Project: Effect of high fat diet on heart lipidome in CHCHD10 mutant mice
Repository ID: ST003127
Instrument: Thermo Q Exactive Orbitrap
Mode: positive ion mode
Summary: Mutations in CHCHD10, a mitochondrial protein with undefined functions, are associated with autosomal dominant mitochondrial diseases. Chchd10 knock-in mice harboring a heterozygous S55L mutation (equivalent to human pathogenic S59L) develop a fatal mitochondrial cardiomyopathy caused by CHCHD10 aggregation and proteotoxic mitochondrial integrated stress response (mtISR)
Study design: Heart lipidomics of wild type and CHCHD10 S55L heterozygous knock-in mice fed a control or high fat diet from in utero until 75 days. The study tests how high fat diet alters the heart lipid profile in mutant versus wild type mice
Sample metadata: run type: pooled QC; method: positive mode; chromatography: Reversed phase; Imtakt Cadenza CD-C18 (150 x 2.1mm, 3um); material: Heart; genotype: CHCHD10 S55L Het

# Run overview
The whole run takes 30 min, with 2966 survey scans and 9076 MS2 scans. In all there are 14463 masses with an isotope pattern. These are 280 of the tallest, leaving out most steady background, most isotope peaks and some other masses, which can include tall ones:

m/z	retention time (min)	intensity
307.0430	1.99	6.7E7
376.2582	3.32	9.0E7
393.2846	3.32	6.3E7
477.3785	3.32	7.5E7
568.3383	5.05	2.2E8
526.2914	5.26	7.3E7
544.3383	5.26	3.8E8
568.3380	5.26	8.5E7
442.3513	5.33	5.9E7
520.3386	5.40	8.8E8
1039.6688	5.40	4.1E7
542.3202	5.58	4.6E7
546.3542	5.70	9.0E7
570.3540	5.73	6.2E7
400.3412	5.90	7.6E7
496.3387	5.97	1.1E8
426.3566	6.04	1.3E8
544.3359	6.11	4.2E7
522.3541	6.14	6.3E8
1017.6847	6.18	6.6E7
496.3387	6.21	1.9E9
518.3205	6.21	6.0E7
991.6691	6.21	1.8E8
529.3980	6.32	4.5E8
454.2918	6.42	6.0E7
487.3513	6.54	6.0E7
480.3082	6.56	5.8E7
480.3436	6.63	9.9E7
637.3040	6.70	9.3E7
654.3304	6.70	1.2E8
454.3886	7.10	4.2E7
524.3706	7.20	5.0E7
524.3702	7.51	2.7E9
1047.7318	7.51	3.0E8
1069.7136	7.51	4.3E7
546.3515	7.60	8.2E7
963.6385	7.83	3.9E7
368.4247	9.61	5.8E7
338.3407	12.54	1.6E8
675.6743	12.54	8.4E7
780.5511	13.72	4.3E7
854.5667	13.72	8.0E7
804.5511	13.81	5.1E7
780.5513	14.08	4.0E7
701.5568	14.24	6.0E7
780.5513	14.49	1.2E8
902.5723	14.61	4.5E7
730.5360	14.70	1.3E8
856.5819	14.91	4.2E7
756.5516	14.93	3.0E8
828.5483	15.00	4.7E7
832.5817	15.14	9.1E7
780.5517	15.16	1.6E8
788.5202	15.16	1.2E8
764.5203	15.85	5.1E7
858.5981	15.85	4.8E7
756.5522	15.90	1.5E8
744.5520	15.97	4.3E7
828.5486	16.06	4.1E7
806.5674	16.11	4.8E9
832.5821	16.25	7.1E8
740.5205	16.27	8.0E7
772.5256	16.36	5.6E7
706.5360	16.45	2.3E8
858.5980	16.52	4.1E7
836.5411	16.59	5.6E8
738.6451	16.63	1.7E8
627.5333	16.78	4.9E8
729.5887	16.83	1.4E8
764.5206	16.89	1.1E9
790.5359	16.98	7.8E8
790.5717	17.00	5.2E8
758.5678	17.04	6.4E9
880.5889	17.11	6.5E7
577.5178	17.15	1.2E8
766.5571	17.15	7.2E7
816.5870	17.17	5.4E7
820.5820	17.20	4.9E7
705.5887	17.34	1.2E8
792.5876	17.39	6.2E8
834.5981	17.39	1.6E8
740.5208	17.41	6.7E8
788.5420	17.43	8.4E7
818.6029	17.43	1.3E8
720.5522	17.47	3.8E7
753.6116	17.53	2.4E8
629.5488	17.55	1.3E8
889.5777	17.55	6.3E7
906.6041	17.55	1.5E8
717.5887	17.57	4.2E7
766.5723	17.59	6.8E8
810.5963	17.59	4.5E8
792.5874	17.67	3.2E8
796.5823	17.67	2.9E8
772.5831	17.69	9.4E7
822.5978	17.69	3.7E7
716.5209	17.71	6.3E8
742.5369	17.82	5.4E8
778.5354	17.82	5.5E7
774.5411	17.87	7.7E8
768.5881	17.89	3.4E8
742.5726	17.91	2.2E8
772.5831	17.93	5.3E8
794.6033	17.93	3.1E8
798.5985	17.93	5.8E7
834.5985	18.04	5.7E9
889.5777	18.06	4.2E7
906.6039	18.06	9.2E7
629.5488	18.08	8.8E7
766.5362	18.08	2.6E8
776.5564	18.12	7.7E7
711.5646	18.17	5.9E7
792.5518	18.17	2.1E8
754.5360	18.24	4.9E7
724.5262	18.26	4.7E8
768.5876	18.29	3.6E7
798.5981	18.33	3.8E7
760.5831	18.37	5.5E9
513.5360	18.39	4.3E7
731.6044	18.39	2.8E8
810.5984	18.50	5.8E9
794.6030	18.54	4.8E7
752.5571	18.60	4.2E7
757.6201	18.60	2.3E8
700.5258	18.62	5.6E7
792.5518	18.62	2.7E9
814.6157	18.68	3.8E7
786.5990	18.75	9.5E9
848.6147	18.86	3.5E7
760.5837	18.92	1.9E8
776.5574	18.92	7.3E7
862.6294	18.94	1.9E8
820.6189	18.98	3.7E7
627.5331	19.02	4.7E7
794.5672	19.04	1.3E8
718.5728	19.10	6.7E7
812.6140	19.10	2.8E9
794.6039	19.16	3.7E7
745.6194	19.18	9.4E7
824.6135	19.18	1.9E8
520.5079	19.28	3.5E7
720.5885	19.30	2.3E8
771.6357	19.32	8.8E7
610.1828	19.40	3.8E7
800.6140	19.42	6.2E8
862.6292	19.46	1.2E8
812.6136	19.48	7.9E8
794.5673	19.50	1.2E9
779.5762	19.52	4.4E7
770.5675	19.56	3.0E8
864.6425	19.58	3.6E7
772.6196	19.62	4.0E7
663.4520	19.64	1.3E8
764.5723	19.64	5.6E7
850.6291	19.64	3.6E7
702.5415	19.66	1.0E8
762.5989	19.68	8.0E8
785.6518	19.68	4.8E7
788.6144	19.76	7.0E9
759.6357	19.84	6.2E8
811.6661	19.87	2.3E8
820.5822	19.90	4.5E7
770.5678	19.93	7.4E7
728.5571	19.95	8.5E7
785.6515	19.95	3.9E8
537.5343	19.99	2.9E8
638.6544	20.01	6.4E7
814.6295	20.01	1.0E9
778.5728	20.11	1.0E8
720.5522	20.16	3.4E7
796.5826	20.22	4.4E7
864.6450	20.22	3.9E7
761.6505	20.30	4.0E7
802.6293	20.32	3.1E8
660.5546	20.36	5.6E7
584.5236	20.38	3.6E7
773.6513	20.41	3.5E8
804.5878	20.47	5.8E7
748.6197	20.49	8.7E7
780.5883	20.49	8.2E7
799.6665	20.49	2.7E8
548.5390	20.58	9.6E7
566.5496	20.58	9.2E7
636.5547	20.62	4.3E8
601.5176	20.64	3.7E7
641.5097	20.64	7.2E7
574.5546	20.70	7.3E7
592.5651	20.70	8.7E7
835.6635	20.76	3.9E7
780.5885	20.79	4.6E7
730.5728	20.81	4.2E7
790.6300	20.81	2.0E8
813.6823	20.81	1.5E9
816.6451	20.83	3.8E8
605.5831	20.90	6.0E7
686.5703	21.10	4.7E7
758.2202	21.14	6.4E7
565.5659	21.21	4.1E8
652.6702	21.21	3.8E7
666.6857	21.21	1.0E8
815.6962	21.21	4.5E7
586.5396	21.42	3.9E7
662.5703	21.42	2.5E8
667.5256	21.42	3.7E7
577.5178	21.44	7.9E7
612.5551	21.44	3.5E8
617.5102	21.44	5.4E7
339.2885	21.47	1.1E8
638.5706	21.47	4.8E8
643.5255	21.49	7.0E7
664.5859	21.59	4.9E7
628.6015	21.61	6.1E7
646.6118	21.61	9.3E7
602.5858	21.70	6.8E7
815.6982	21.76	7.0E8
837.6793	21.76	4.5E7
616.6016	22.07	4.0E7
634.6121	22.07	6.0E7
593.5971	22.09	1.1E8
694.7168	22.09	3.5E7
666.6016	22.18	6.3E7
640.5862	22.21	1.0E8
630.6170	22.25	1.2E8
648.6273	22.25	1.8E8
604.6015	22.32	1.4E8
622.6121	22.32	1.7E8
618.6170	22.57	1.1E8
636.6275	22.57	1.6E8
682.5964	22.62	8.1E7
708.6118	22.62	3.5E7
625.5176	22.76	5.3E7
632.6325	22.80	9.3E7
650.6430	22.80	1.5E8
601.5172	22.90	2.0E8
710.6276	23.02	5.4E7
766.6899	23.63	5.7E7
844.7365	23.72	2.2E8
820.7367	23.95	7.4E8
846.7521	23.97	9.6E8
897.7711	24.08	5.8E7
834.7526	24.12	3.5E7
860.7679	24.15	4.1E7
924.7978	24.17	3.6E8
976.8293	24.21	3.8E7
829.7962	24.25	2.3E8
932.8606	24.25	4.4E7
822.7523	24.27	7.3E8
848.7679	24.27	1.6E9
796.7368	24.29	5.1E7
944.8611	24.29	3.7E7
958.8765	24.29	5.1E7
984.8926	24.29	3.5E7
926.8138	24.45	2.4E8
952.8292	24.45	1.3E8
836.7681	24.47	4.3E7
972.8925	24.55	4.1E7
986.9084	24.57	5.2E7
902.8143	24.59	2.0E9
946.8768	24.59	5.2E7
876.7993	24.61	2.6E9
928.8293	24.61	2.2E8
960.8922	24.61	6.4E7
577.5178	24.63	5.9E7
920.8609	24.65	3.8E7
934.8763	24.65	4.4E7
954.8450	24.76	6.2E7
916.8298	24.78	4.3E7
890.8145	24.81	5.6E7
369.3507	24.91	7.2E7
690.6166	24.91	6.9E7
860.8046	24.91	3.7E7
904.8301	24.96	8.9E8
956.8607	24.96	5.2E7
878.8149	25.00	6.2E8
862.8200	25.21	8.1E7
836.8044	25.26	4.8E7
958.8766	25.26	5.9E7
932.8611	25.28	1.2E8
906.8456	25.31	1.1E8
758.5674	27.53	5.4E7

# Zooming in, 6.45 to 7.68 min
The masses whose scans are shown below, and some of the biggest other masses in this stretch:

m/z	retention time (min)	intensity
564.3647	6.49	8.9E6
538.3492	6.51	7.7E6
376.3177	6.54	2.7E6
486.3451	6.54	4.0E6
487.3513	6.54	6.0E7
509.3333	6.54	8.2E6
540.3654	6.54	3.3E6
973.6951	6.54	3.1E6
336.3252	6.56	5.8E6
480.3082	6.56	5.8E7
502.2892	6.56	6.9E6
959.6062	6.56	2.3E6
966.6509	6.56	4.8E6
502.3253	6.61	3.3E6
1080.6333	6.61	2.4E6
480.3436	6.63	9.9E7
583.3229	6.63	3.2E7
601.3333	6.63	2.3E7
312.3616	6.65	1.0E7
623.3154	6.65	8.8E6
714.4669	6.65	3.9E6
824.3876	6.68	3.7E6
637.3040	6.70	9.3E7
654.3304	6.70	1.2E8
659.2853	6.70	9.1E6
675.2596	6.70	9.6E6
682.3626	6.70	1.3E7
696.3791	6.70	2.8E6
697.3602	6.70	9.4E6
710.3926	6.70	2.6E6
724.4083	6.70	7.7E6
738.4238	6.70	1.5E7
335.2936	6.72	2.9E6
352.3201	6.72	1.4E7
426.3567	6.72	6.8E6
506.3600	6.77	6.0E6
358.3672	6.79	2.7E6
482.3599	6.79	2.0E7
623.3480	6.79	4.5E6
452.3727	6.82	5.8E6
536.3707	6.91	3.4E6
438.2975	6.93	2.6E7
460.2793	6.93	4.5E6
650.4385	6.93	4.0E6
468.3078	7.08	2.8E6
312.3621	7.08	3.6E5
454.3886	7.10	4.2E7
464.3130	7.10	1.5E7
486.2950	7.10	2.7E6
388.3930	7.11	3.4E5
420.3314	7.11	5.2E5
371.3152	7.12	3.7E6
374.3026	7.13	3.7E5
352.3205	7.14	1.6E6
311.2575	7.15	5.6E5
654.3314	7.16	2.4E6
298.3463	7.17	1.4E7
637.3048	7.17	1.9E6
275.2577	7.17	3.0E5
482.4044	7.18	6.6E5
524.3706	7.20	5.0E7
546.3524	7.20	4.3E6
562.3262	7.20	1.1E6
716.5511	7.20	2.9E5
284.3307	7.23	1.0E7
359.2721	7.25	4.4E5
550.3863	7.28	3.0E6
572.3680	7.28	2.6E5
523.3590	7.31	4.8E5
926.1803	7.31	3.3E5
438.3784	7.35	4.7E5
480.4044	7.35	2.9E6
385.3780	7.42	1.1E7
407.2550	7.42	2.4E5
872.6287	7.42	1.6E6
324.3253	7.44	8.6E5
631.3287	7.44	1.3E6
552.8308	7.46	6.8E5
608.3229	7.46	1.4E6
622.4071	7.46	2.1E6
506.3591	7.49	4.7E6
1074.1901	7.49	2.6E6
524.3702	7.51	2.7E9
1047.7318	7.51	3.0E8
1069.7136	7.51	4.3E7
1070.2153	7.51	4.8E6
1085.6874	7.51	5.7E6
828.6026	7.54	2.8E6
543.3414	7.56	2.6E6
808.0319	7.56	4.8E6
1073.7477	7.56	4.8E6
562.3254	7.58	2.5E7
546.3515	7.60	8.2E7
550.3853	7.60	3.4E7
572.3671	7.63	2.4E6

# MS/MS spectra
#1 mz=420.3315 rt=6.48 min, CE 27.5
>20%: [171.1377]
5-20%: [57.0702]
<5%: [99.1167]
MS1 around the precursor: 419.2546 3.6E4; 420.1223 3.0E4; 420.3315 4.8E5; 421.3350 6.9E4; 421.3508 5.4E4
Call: Likely formula C22H42O6 ([M+NH4]+, ion C22H46NO6+).
Peaks: 57.0702 = C4H9+; 171.1377 = C10H19O2+

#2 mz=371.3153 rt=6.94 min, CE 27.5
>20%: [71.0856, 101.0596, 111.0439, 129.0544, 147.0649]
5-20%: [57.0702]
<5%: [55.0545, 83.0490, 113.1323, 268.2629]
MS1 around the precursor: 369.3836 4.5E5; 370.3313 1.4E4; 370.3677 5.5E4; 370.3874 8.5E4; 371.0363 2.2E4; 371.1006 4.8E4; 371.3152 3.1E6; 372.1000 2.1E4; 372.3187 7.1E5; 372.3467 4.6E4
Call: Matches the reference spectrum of Di(2-ethylhexyl) adipate. Formula C22H42O4, ion [M+H]+, structure CCCCC(CC)COC(=O)CCCCC(=O)OCC(CC)CCCC.
Peaks: 55.0545 = C4H7+; 57.0702 = C4H9+ (*CCCC); 71.0856 = C5H11+; 101.0596 = C5H9O2+; 111.0439 = C6H7O2+; 129.0544 = C6H9O3+; 147.0649 = C6H11O4+

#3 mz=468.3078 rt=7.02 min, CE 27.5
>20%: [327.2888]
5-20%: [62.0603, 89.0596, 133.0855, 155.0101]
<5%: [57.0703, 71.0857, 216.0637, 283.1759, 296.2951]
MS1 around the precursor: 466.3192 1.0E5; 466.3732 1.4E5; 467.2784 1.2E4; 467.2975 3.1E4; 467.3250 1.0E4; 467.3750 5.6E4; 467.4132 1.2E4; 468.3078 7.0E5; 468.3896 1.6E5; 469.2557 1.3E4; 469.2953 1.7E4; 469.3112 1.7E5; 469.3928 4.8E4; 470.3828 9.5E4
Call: lysophosphatidylethanolamine; LPE 17:0; C22H46NO7P; [M+H]+.
Peaks: 57.0703 = C4H9+; 62.0603 = C2H8NO+; 89.0596 = C4H9O2+; 133.0855 = C6H13O3+; 155.0101 = C3H8O5P+; 296.2951 = C19H38NO+; 327.2888 = C20H39O3+

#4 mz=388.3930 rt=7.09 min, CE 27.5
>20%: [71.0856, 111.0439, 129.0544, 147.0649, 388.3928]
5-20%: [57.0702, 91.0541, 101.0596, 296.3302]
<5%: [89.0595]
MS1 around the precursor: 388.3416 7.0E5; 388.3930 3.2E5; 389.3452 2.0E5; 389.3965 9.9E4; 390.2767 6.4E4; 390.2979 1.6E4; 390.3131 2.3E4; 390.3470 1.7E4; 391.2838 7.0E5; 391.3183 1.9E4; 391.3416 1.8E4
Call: Fragments with one fitting formula: 147.0649 C6H11O4+, 129.0544 C6H9O3+, 111.0439 C6H7O2+, 101.0596 C5H9O2+, 91.0541 C7H7+, 71.0856 C5H11+, 57.0702 C4H9+. The spectrum may be mixed.

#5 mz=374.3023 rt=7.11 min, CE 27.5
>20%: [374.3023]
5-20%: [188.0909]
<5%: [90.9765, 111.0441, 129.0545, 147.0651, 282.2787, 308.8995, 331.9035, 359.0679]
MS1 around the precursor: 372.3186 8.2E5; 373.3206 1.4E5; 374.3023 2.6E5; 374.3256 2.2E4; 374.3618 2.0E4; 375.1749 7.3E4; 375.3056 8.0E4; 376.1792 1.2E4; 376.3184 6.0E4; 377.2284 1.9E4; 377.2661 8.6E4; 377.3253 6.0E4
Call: Ion formula C22H41NNaO2+; adduct and structure open. Another ion of the same compound would help confirm this.

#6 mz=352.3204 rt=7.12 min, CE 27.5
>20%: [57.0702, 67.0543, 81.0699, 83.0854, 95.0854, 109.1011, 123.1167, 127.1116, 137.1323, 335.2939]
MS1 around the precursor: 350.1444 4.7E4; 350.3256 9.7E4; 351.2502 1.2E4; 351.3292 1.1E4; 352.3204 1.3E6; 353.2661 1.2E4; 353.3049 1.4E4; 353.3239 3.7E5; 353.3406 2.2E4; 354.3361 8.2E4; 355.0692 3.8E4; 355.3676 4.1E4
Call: Ion formula C22H42NO2+; adduct and structure open. Likely class: Fatty Acyls. May be an in-source fragment.
Peaks: 57.0702 = C4H9+; 67.0543 = C5H7+; 81.0699 = C6H9+; 83.0854 = C6H11+; 95.0854 = C7H11+; 109.1011 = C8H13+; 123.1167 = C9H15+; 127.1116 = C8H15O+; 137.1323 = C10H17+; 335.2939 = C22H39O2+

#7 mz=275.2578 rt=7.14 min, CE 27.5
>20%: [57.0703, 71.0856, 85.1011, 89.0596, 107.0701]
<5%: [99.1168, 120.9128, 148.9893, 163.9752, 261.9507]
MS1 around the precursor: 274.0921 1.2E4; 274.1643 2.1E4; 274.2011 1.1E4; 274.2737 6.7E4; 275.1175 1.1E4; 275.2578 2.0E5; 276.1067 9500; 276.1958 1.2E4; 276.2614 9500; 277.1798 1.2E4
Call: Likely 2-(2-dodecoxyethoxy)ethanol, CCCCCCCCCCCCOCCOCCO or a close isomer (C16H34O3, [M+H]+).
Peaks: 57.0703 = C4H9+; 71.0856 = C5H11+; 85.1011 = C6H13+; 107.0701 = C4H11O3+

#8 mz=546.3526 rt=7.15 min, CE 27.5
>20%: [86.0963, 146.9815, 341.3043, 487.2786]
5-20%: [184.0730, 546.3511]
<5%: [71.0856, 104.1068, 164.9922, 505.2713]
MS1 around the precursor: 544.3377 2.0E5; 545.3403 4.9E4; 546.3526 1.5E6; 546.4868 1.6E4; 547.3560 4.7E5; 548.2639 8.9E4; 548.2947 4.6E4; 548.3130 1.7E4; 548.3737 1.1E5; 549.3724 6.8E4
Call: Likely formula C26H54NO7P ([M+Na]+, ion C26H54NNaO7P+). Likely class: Glycerophospholipids.
Peaks: 86.0963 = C5H12N+; 146.9815 = C2H5NaO4P+; 164.9922 = C2H7NaO5P+; 341.3043 = C21H41O3+; 487.2786 = C23H45NaO7P+; 546.3511 = C26H54NNaO7P+ (precursor)

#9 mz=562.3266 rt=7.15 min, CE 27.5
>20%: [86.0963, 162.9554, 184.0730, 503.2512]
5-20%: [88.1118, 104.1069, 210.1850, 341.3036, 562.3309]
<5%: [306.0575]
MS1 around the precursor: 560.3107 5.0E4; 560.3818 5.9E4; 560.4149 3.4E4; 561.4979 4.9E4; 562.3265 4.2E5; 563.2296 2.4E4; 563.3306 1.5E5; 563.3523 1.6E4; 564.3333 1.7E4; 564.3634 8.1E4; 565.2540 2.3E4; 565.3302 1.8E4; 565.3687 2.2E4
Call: Comes out with scan 8, and the two masses fit one molecule, C26H54NO7P, as [M+Na]+ there and [M+K]+ here. Likely the lipid LPC 18:0 (C26H54NO7P, [M+K]+).
Peaks: 86.0963 = C5H12N+; 88.1118 = C5H14N+; 104.1069 = C5H14NO+; 162.9554 = C2H5KO4P+; 210.1850 = C13H24NO+; 341.3036 = C21H41O3+; 503.2512 = C23H45KO7P+; 562.3309 = C26H54KNO7P+ (precursor)

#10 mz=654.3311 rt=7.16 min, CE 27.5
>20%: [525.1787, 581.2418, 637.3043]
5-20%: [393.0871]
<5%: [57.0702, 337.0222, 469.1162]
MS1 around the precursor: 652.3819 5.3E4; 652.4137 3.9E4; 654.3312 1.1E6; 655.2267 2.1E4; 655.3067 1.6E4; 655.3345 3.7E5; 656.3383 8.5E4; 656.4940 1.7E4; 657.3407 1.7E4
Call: Tentatively CC(C)(C)c1ccc(OP2(=O)OCC3(CO2)COP(=O)(Oc2ccc(C(C)(C)C)cc2C(C)(C)C)OC3)c(C(C)(C)C)c1 (C33H50O8P2, [M+NH4]+). Likely class: Organic phosphoric acids and derivatives.
Structure candidates for C33H50O8P2 [M+NH4]+, most likely first: CC(C)(C)c1ccc(OP2(=O)OCC3(CO2)COP(=O)(Oc2ccc(C(C)(C)C)cc2C(C)(C)C)OC3)c(C(C)(C)C)c1 (65%); other (35%)
Peaks: 337.0222 = C11H15O8P2+; 393.0871 = C15H23O8P2+; 525.1787 = C25H35O8P2+; 581.2418 = C29H43O8P2+; 637.3043 = C33H51O8P2+

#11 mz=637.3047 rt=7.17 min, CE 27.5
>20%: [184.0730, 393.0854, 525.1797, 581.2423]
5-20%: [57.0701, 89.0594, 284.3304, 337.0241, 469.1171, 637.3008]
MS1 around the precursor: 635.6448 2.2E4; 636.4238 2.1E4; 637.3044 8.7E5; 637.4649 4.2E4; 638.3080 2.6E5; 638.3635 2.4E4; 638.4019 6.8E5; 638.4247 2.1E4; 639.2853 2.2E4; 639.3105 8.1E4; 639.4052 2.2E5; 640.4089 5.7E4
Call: Formula candidates: C29H49O15+, score 0.88. If right, neutral C29H48O15, [M+H]+. Under C29H49O15+: fragment formulas: 581.2423 C25H41O15+, 525.1797 C21H33O15+, 469.1171 C17H25O15+, 393.0854 C11H21O15+, 89.0594 C4H9O2+, 57.0701 C4H9+. Losses from the precursor: C4H8 to 581.2423.

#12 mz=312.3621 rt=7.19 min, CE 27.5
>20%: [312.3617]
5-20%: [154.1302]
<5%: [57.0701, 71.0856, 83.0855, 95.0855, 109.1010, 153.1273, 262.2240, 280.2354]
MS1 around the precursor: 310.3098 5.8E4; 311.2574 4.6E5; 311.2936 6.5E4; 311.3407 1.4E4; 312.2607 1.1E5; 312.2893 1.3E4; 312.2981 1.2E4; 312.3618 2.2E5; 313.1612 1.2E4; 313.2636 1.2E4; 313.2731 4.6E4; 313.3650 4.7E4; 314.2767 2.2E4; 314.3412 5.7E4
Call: Fragments with one fitting formula: 109.1010 C8H13+, 95.0855 C7H11+, 83.0855 C6H11+, 71.0856 C5H11+, 57.0701 C4H9+.

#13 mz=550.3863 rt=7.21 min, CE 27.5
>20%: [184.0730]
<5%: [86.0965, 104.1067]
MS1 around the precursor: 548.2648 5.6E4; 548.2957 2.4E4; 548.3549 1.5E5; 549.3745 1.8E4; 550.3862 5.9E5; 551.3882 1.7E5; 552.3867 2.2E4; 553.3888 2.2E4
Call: [M+H]+ of LPC 20:1, C28H56NO7P.

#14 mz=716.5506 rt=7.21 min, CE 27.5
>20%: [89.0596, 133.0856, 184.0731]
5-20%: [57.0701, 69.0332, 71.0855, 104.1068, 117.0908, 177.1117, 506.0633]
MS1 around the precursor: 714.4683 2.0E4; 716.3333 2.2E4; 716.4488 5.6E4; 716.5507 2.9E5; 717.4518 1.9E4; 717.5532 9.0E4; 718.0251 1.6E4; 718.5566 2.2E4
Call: Fragments with one fitting formula: 133.0856 C6H13O3+, 117.0908 C6H13O2+, 104.1068 C5H14NO+, 89.0596 C4H9O2+, 71.0855 C5H11+, 69.0332 C4H5O+, 57.0701 C4H9+. Commonly read as 133.0856 (polyethylene glycol unit), 89.0596 (polyethylene glycol unit), though other structures fit.

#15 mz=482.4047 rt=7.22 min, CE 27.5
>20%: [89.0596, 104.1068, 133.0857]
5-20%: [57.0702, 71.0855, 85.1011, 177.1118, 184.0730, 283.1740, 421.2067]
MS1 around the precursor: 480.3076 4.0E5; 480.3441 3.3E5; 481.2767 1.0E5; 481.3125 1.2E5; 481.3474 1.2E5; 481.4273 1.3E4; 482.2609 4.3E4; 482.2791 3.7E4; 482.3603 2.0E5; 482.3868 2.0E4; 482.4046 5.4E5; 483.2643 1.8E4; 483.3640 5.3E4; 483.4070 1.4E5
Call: Tentative composition C25H56NO7+.
Peaks: 57.0702 = C4H9+; 71.0855 = C5H11+; 85.1011 = C6H13+; 283.1740 = C12H27O7+

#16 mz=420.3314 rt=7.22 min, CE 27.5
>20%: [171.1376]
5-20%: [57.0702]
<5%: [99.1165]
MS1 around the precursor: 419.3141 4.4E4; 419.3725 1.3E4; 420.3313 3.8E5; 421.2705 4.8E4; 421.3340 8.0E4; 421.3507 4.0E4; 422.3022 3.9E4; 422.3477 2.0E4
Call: Likely formula C22H42O6 ([M+NH4]+, ion C22H46NO6+).
Peaks: 57.0702 = C4H9+; 171.1376 = C10H19O2+

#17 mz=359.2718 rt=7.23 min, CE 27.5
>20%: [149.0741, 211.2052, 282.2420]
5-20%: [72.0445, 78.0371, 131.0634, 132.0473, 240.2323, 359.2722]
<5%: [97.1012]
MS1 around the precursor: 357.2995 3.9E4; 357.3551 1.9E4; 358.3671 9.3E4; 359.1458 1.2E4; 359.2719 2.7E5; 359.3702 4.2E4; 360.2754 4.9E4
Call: Likely formula C19H38N2O2S ([M+H]+, ion C19H39N2O2S+).
Structure candidates for C19H38N2O2S [M+H]+, most likely first: CCCCCCCCCCCCCC(=O)NCCC(=O)NCCS (in silico) (20%); other (80%)
Peaks: 72.0445 = C3H6NO+; 78.0371 = C2H8NS+; 97.1012 = C7H13+; 131.0634 = C5H11N2S+; 132.0473 = C5H10NOS+; 149.0741 = C5H13N2OS+; 211.2052 = C14H27O+; 240.2323 = C15H30NO+; 282.2420 = C17H32NO2+; 359.2722 = C19H39N2O2S+ (precursor)

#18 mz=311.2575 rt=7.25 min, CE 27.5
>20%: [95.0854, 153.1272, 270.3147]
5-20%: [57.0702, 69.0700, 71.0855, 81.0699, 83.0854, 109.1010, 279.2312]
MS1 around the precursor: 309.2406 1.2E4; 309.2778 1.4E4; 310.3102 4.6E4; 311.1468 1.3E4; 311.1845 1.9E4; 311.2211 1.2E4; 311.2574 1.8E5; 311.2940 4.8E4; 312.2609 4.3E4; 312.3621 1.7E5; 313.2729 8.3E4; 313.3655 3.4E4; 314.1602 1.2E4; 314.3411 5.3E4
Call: Tentative composition C19H35O3+.
Peaks: 57.0702 = C4H9+; 69.0700 = C5H9+; 71.0855 = C5H11+; 81.0699 = C6H9+; 83.0854 = C6H11+; 95.0854 = C7H11+; 109.1010 = C8H13+; 153.1272 = C10H17O+; 279.2312 = C18H31O2+

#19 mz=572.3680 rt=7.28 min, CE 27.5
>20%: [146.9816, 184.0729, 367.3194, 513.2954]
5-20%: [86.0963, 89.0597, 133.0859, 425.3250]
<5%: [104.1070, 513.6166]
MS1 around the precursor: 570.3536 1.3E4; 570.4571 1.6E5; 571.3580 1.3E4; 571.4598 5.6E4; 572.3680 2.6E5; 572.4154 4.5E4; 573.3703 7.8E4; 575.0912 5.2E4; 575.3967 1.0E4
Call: Appears at about the same time as scan 13, and together they fit one molecule, C28H56NO7P, as [M+H]+ there and [M+Na]+ here. The ion is then C28H56NNaO7P+.
Peaks: 86.0963 = C5H12N+; 104.1070 = C5H14NO+; 146.9816 = C2H5NaO4P+; 367.3194 = C23H43O3+; 513.2954 = C25H47NaO7P+

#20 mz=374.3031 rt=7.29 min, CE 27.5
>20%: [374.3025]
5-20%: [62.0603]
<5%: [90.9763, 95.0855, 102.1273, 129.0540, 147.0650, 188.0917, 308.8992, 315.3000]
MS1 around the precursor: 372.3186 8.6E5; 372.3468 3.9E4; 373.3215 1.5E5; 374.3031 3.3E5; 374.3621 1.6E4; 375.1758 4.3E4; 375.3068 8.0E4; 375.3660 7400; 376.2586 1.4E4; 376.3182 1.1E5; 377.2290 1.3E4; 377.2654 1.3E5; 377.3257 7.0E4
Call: Tentative composition C22H41NNaO2+. Another ion of the same compound would help confirm this.
Peaks: 62.0603 = C2H8NO+; 95.0855 = C7H11+; 102.1273 = C6H16N+; 374.3025 = C22H41NNaO2+ (precursor)

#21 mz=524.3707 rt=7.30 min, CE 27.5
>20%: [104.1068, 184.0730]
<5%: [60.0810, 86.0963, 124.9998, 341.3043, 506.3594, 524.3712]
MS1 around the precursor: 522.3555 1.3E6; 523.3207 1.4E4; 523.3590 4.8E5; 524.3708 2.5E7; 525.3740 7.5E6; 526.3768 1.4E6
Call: Comes out with scan 9, and together they fit one molecule, C26H54NO7P, as [M+K]+ there and [M+H]+ here. [M+H]+ of LPC 18:0, C26H54NO7P (rule-based lipid annotation). The spectrum gives chain length, not branching or attachment site.
Peaks: 104.1068 = C5H14NO+; 524.3712 = C26H55NO7P+ (precursor)

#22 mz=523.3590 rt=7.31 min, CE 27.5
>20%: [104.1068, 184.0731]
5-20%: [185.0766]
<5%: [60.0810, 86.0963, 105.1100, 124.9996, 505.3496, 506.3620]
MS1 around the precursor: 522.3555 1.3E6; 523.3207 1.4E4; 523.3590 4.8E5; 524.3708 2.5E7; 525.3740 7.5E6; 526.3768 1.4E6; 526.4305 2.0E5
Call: Ion formula C26H53NO7P+; adduct and structure open. Likely class: Glycerophospholipids. What was isolated is the M+1 isotope of that ion.

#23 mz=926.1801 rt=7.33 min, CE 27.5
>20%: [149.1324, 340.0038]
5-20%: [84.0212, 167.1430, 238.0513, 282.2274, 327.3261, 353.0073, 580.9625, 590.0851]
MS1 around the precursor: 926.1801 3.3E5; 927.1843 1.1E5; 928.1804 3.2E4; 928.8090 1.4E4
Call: Fragments with one fitting formula: 167.1430 C11H19O+, 149.1324 C11H17+.

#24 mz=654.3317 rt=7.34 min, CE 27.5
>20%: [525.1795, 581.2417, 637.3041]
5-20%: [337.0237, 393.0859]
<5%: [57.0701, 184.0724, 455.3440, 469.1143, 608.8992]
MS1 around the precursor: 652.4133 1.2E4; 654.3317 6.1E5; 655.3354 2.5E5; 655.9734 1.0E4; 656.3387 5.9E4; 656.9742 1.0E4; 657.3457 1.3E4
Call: Tentatively CC(C)(C)c1ccc(OP2(=O)OCC3(CO2)COP(=O)(Oc2ccc(C(C)(C)C)cc2C(C)(C)C)OC3)c(C(C)(C)C)c1 (C33H50O8P2, [M+NH4]+).
Structure candidates for C33H50O8P2 [M+NH4]+, most likely first: CC(C)(C)c1ccc(OP2(=O)OCC3(CO2)COP(=O)(Oc2ccc(C(C)(C)C)cc2C(C)(C)C)OC3)c(C(C)(C)C)c1 (65%); other (35%)
Peaks: 337.0237 = C11H15O8P2+; 393.0859 = C15H23O8P2+; 525.1795 = C25H35O8P2+; 581.2417 = C29H43O8P2+; 637.3041 = C33H51O8P2+

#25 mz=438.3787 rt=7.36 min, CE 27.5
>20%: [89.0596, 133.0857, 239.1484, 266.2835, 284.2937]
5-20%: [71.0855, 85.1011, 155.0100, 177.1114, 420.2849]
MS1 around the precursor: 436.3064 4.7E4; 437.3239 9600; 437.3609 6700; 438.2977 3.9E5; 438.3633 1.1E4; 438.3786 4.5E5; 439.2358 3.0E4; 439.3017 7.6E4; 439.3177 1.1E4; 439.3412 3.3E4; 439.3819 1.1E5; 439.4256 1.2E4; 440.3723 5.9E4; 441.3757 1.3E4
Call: Likely formula C23H48O6 ([M+NH4]+, ion C23H52NO6+). Likely class: Organooxygen compounds.
Structure candidates for C23H48O6 [M+NH4]+, most likely first: CCCCCCCCCCCC(C)OCCOCCOCCOCCOCCO (in silico) (12%); 2-[2-[2-[2-(2-tridecoxyethoxy)ethoxy]ethoxy]ethoxy]ethanol, CCCCCCCCCCCCCOCCOCCOCCOCCOCCO (11%); other (77%)
Peaks: 71.0855 = C5H11+; 85.1011 = C6H13+; 239.1484 = C10H23O6+

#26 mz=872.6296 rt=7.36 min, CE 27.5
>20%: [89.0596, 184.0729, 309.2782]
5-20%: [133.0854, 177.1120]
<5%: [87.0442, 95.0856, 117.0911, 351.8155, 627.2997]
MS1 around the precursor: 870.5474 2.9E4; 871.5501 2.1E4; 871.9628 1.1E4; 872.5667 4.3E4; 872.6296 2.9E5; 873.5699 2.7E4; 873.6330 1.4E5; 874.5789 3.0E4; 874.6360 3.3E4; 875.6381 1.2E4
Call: Likely formula C44H86O15 ([M+NH4]+, ion C44H90NO15+).
Structure candidates for C44H86O15 [M+NH4]+, most likely first: CCCCCCCCC=CCCCCCCCC(=O)OCCOCCOCCOCCOCCOCCOCCOCCOCCOCCOCCOCCOCCO (in silico) (20%); other (80%)
Peaks: 89.0596 = C4H9O2+; 133.0854 = C6H13O3+; 177.1120 = C8H17O4+; 309.2782 = C20H37O2+

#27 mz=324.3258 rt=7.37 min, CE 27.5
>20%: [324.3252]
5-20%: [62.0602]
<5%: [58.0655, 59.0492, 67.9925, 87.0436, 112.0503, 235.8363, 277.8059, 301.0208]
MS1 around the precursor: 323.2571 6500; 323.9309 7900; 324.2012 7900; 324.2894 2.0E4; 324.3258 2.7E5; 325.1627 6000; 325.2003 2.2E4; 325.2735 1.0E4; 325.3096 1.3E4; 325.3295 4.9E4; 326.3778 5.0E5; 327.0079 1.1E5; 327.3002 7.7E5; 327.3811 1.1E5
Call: Formula candidates: C21H42NO+, score 0.65. If right, neutral C21H41NO, [M+H]+. Under C21H42NO+: assigned product ions: 62.0602 C2H8NO+, 59.0492 C3H7O+, 58.0655 C3H8N+.

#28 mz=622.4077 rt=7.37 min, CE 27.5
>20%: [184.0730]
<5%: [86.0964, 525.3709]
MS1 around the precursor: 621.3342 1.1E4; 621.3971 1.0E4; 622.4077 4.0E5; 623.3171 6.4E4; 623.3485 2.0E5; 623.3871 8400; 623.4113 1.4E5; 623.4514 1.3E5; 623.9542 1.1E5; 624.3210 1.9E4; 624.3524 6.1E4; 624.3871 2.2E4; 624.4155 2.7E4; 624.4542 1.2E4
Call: Likely the lipid PC 23:1;O (C31H60NO9P, [M+H]+).

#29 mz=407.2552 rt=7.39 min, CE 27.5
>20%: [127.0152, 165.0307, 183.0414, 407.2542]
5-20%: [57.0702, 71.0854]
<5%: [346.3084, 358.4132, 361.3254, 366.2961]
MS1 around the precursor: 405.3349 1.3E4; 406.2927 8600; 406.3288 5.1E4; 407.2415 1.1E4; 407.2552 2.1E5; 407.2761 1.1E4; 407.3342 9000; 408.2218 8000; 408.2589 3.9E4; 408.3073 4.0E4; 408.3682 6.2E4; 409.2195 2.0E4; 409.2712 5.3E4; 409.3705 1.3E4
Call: Formula candidates: C20H40O6P+, score 0.72; C25H36NaO3+, score 0.10. If right, neutral C20H39O6P, [M+H]+. Under C20H40O6P+: fragments: 183.0414 C5H12O5P+, 165.0307 C5H10O4P+, 127.0152 C2H8O4P+, 71.0854 C5H11+, 57.0702 C4H9+.

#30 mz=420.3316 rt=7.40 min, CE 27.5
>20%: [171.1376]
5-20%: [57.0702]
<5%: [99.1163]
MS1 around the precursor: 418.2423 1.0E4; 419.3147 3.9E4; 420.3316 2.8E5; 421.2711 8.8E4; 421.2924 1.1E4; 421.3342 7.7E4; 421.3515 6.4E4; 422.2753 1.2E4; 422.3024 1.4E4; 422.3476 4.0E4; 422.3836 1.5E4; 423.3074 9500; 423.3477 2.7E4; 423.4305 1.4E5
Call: Likely formula C22H42O6 ([M+NH4]+, ion C22H46NO6+).
Peaks: 57.0702 = C4H9+; 171.1376 = C10H19O2+

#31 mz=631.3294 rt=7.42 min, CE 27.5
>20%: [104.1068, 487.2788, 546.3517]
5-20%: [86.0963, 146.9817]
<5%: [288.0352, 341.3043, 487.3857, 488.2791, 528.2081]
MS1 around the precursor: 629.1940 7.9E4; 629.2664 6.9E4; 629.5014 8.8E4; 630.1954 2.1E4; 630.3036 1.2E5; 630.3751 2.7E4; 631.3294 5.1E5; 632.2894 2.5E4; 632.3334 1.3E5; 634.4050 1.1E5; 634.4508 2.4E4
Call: Fragments with one fitting formula: 104.1068 C5H14NO+, 86.0963 C5H12N+. Commonly read as 104.1068 (choline), though other structures fit.

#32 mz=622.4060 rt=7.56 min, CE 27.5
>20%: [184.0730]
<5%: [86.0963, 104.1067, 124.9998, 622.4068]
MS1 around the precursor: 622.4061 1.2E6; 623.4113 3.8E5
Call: Likely formula C31H61NO9P ([M]+, ion C31H61NO9P+). Likely class: Glycerophospholipids.

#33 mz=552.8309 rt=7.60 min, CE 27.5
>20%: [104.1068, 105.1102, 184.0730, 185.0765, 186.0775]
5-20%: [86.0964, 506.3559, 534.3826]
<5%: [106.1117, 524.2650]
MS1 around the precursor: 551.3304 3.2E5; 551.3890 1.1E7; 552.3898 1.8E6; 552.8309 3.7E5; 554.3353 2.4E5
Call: Fragments with one fitting formula: 104.1068 C5H14NO+, 86.0964 C5H12N+. Commonly read as 104.1068 (choline), though other structures fit. The spectrum may be mixed.

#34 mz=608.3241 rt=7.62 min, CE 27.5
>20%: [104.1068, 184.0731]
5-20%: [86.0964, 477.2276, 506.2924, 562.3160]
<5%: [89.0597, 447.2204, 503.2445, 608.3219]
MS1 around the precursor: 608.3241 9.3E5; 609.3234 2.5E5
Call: Fragments with one fitting formula: 104.1068 C5H14NO+, 86.0964 C5H12N+. Commonly read as 104.1068 (choline), though other structures fit.

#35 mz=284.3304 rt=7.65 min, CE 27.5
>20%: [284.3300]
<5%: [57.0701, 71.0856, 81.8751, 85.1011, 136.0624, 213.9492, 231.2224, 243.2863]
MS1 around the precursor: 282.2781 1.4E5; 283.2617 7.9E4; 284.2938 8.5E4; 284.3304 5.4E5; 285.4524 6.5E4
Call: Ion formula C19H42N+; adduct and structure open. Likely class: Organonitrogen compounds.
Peaks: 57.0701 = C4H9+; 71.0856 = C5H11+; 85.1011 = C6H13+; 284.3300 = C19H42N+ (precursor)

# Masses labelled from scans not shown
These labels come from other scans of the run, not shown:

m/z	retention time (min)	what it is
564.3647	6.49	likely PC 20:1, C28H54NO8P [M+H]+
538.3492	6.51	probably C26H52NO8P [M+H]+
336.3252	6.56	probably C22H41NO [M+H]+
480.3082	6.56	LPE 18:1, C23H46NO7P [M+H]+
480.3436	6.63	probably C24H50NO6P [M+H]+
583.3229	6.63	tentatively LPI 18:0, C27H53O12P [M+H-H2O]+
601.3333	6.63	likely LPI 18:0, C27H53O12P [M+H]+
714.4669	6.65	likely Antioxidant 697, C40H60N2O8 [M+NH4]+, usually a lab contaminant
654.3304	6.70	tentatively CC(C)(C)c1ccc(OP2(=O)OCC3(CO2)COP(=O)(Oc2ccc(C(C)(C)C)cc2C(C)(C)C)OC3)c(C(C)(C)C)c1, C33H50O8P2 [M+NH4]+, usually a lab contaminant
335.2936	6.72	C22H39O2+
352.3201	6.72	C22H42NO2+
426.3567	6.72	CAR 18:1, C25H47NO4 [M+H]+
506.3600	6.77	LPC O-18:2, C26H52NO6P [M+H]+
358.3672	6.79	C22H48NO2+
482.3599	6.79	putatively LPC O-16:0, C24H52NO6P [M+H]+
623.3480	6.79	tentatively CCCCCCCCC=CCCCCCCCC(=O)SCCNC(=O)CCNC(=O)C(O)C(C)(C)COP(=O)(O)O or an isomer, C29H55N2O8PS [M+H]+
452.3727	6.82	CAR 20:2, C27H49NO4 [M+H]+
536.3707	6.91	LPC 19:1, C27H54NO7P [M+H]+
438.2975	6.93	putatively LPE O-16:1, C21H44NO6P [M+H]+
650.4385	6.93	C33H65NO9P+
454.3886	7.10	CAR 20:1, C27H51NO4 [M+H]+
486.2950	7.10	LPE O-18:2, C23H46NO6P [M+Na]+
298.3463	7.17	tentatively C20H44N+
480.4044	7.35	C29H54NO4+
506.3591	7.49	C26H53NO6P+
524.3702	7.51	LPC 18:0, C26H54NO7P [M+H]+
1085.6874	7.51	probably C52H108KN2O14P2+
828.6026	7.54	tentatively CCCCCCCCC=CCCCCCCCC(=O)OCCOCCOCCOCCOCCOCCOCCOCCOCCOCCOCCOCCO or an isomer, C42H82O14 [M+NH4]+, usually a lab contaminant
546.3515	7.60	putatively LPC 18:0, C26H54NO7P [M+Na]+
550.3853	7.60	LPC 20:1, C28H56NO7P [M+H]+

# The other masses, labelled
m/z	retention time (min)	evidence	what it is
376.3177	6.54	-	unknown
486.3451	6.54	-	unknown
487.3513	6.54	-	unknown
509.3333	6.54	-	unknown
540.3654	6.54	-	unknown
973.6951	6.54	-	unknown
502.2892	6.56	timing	probably [M+Na]+ of the molecule that gives 480.3082 (LPE 18:1)
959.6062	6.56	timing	probably [2M+H]+ of the molecule that gives 480.3082 (LPE 18:1)
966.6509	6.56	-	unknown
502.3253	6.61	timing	probably [M+Na]+ of the molecule that gives 480.3436 (C24H50NO6P)
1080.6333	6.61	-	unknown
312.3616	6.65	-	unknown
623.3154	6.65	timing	probably [M+Na]+ of the molecule that gives 601.3333 (likely LPI 18:0)
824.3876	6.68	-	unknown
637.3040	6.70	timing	probably [M+H]+ of the molecule that gives 654.3304 (C33H50O8P2), usually a lab contaminant
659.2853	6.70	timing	probably [M+Na]+ of the molecule that gives 654.3304 (C33H50O8P2), usually a lab contaminant
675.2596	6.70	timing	probably [M+K]+ of the molecule that gives 654.3304 (C33H50O8P2), usually a lab contaminant
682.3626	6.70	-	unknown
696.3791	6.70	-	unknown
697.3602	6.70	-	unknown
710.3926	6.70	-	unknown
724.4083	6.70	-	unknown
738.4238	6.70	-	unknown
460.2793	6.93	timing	probably [M+Na]+ of the molecule that gives 438.2975 (putatively LPE O-16:1)
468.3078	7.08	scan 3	LPE 17:0, C22H46NO7P [M+H]+
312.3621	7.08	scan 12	unknown
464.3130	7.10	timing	probably [M+H]+ of the molecule that gives 486.2950 (LPE O-18:2)
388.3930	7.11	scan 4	unknown
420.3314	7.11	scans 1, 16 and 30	probably C22H42O6 [M+NH4]+
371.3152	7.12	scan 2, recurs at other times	putatively Di(2-ethylhexyl) adipate, C22H42O4 [M+H]+, usually a lab contaminant (perhaps background, or a peak's tail)
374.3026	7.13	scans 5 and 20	probably C22H41NNaO2+
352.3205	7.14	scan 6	C22H42NO2+
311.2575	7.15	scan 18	tentatively C19H35O3+
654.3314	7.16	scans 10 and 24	tentatively CC(C)(C)c1ccc(OP2(=O)OCC3(CO2)COP(=O)(Oc2ccc(C(C)(C)C)cc2C(C)(C)C)OC3)c(C(C)(C)C)c1, C33H50O8P2 [M+NH4]+, usually a lab contaminant
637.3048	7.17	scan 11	unknown
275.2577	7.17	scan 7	likely 2-(2-dodecoxyethoxy)ethanol or an isomer, C16H34O3 [M+H]+, usually a lab contaminant
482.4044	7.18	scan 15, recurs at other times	tentatively C25H56NO7+ (perhaps background, or a peak's tail)
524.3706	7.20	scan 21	LPC 18:0, C26H54NO7P [M+H]+
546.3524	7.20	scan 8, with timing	probably [M+Na]+ of the molecule that gives 524.3706 (LPC 18:0)
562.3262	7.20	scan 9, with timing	probably [M+K]+ of the molecule that gives 524.3706 (LPC 18:0)
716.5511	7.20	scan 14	unknown
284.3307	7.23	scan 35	C19H42N+
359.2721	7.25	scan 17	probably C19H38N2O2S [M+H]+
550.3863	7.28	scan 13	LPC 20:1, C28H56NO7P [M+H]+
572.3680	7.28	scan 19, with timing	probably [M+Na]+ of the molecule that gives 550.3863 (LPC 20:1)
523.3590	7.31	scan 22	perhaps an isotope peak of C26H53NO7P+
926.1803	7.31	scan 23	unknown
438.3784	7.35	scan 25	probably C23H48O6 [M+NH4]+
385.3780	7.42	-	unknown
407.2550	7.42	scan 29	unknown
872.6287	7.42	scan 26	probably C44H86O15 [M+NH4]+
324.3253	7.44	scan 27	unknown
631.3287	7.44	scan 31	unknown
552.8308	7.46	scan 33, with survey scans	probably an isotope peak of 552.3286
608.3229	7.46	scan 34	unknown
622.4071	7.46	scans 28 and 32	likely PC 23:1;O, C31H60NO9P [M+H]+
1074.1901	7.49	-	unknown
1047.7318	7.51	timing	probably [2M+H]+ of the molecule that gives 524.3702 (LPC 18:0)
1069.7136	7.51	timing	probably [2M+Na]+ of the molecule that gives 524.3702 (LPC 18:0)
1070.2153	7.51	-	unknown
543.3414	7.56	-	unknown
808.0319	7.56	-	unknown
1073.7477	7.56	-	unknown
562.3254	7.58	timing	probably [M+K]+ of the molecule that gives 546.3515 (putatively LPC 18:0)
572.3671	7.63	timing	probably [M+Na]+ of the molecule that gives 550.3853 (LPC 20:1)

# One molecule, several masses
- At 6.56 min, 3 masses probably come from one molecule, LPE 18:1 (C23H46NO7P): 480.3082 [M+H]+, 502.2892 [M+Na]+ and 959.6062 [2M+H]+.
- At 6.63 min, 2 masses probably come from one molecule, likely LPI 18:0 (C27H53O12P): 601.3333 [M+H]+ and 623.3154 [M+Na]+.
- At 6.63 min, 2 masses probably come from one molecule, C24H50NO6P: 480.3436 [M+H]+ and 502.3253 [M+Na]+.
- At 6.70 min, 4 masses probably come from one molecule, tentatively CC(C)(C)c1ccc(OP2(=O)OCC3(CO2)COP(=O)(Oc2ccc(C(C)(C)C)cc2C(C)(C)C)OC3)c(C(C)(C)C)c1 (C33H50O8P2), usually a lab contaminant: 654.3304 [M+NH4]+, 637.3040 [M+H]+, 659.2853 [M+Na]+ and 675.2596 [M+K]+.
- At 6.93 min, 2 masses probably come from one molecule, putatively LPE O-16:1 (C21H44NO6P): 438.2975 [M+H]+ and 460.2793 [M+Na]+.
- At 7.10 min, 2 masses probably come from one molecule, LPE O-18:2 (C23H46NO6P): 486.2950 [M+Na]+ and 464.3130 [M+H]+.
- At 7.20 min, 3 masses probably come from one molecule, LPC 18:0 (C26H54NO7P): 524.3706 [M+H]+, 546.3524 [M+Na]+ and 562.3262 [M+K]+.
- At 7.28 min, 2 masses probably come from one molecule, LPC 20:1 (C28H56NO7P): 550.3863 [M+H]+ and 572.3680 [M+Na]+.
- At 7.51 min, 3 masses probably come from one molecule, LPC 18:0 (C26H54NO7P): 524.3702 [M+H]+, 1047.7318 [2M+H]+ and 1069.7136 [2M+Na]+.
- At 7.60 min, 2 masses probably come from one molecule, putatively LPC 18:0 (C26H54NO7P): 546.3515 [M+Na]+ and 562.3254 [M+K]+.
- At 7.60 min, 2 masses probably come from one molecule, LPC 20:1 (C28H56NO7P): 550.3853 [M+H]+ and 572.3671 [M+Na]+.